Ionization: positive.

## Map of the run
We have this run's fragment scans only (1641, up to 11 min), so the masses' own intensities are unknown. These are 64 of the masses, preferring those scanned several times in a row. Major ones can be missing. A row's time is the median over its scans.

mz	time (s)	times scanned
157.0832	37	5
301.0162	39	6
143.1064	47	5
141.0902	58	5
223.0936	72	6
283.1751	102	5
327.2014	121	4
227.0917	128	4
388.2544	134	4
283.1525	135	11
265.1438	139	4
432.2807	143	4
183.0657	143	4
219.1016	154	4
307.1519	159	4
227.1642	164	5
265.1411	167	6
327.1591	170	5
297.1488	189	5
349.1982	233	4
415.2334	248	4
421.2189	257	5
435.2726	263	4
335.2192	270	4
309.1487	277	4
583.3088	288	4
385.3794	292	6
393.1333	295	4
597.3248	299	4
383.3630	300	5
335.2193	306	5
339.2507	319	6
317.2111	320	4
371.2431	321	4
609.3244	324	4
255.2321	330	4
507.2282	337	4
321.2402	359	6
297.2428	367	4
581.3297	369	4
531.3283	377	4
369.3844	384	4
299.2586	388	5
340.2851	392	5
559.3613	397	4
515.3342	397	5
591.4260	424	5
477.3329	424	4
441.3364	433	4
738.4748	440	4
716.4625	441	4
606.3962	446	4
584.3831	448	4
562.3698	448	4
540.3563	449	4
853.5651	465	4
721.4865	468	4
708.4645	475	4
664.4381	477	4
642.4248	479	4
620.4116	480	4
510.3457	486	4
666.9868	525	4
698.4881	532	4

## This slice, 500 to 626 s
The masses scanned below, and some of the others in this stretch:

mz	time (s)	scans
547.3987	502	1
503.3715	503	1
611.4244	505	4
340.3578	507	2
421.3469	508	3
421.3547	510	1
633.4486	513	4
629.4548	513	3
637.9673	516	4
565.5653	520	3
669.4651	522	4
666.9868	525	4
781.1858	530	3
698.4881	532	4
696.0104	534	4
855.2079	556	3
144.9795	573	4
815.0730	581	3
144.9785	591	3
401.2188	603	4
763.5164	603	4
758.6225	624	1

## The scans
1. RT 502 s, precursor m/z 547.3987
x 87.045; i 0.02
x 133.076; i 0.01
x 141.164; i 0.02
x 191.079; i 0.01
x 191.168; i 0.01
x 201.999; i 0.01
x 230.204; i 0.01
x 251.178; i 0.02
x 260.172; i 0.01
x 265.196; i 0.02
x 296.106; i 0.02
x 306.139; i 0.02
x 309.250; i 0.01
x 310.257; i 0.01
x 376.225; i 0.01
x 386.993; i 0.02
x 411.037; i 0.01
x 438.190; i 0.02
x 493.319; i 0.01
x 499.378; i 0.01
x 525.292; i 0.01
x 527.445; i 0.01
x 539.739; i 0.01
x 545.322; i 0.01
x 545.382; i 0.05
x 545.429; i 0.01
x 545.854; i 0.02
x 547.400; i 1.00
Best ion formula, uncertain: C33H55O6+.

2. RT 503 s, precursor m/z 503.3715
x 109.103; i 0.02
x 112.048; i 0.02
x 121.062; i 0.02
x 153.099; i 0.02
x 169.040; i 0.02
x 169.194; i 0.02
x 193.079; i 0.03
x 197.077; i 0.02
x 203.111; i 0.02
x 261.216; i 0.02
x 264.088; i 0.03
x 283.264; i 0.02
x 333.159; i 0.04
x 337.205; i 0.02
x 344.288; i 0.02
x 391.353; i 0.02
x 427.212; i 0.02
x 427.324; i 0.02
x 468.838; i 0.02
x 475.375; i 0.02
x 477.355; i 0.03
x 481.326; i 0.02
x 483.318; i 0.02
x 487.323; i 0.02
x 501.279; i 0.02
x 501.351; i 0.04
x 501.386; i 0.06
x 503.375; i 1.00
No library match. No confident formula. Precursor loses CO to 475.375. Small ions: 169.194 C12H25+.

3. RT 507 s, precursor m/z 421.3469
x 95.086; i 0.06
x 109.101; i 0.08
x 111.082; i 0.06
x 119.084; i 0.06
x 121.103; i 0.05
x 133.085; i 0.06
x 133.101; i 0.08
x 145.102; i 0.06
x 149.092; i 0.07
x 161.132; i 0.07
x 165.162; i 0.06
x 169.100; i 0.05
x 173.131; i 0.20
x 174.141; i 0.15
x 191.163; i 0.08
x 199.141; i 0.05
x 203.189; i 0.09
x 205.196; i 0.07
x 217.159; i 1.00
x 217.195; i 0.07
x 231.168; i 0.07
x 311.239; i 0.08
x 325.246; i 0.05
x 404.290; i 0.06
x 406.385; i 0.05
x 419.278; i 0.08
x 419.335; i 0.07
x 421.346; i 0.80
Best ion formula, uncertain: C30H45O+. Estimated probability 0.57.
Peak assignments:
- 421.346 C30H45O+ (precursor)
- 217.195 C16H25+
- 217.159 C15H21O+
- 161.132 C12H17+
- 133.101 C10H13+
- 109.101 C8H13+
- 95.086 C7H11+
Structure candidates for C30H46O2 [M+H-H2O]+, most likely first:
- 10% CC(C)C1C(O)CC2(C)CCC3(C)C(=CCC4C5(C)C=CC(=O)C(C)(C)C5CCC43C)C12
- 90% not listed

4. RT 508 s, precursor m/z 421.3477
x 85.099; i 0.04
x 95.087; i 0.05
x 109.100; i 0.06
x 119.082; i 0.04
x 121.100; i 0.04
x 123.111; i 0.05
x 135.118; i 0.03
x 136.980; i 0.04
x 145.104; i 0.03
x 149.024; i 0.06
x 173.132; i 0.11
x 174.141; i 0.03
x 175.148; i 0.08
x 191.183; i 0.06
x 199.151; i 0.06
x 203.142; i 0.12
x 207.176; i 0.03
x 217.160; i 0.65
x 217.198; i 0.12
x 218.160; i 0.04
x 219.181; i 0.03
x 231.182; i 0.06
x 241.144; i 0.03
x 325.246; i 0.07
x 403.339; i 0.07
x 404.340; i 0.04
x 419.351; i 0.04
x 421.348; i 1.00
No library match. No confident formula. Small ions: 173.132 C13H17+, 109.100 C8H13+.

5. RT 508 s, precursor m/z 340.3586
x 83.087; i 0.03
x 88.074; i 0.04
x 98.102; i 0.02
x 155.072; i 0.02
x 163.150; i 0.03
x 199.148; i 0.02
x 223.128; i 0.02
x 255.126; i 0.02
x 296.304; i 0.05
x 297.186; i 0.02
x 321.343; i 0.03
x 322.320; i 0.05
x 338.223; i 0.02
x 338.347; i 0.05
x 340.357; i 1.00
Best ion formula, uncertain: C22H46NO+. This scan alone may not settle the call.

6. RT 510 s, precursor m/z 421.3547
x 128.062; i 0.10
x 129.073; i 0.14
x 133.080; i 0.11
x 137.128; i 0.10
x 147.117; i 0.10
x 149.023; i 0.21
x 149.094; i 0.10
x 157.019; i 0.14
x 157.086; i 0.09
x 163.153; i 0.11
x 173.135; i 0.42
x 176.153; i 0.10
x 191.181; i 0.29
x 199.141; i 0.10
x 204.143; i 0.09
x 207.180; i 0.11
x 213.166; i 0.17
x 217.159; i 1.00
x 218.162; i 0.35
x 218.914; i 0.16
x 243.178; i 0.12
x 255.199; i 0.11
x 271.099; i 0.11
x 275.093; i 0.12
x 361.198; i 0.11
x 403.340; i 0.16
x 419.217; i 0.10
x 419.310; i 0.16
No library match. No confident formula. Small ions: 147.117 C11H15+.

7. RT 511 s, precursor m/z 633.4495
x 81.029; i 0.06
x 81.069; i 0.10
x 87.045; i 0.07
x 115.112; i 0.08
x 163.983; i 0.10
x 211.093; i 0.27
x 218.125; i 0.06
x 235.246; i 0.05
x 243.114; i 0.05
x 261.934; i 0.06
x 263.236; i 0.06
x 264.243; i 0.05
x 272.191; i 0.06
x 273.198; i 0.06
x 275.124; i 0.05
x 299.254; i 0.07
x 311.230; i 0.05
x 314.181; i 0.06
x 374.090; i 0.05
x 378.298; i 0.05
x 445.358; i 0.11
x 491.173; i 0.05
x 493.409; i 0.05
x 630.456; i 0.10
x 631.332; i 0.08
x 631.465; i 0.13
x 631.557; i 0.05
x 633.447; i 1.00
Best ion formula, uncertain: C39H62NaO5+. This ion alone may not settle the call.

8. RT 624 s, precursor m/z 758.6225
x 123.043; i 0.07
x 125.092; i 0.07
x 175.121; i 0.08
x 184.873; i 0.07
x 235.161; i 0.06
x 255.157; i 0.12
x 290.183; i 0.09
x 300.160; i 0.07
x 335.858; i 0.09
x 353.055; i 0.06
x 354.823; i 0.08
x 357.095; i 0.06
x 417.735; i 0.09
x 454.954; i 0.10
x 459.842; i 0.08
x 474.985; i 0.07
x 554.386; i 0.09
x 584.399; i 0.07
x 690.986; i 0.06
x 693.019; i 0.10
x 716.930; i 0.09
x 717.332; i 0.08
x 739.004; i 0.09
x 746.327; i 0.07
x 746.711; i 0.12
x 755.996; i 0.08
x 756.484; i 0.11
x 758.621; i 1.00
Best ion formula, uncertain: C43H86N2O6P+. What was isolated is the M+1 isotope of that ion.

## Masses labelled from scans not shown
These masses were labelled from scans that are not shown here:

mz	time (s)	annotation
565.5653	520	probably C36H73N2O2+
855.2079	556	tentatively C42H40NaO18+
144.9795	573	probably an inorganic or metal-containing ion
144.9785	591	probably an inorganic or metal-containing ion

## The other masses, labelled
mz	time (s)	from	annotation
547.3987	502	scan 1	tentatively C33H55O6+
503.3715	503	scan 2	unlabelled
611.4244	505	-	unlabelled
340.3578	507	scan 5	tentatively C22H46NO+
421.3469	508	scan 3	tentatively C30H45O+
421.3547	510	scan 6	unlabelled
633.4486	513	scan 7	tentatively C39H62NaO5+
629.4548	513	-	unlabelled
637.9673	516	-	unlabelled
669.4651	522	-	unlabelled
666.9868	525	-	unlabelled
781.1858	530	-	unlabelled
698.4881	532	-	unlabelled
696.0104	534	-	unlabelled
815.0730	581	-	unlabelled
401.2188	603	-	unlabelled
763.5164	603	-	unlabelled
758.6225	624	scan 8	perhaps an isotope peak of C43H86N2O6P+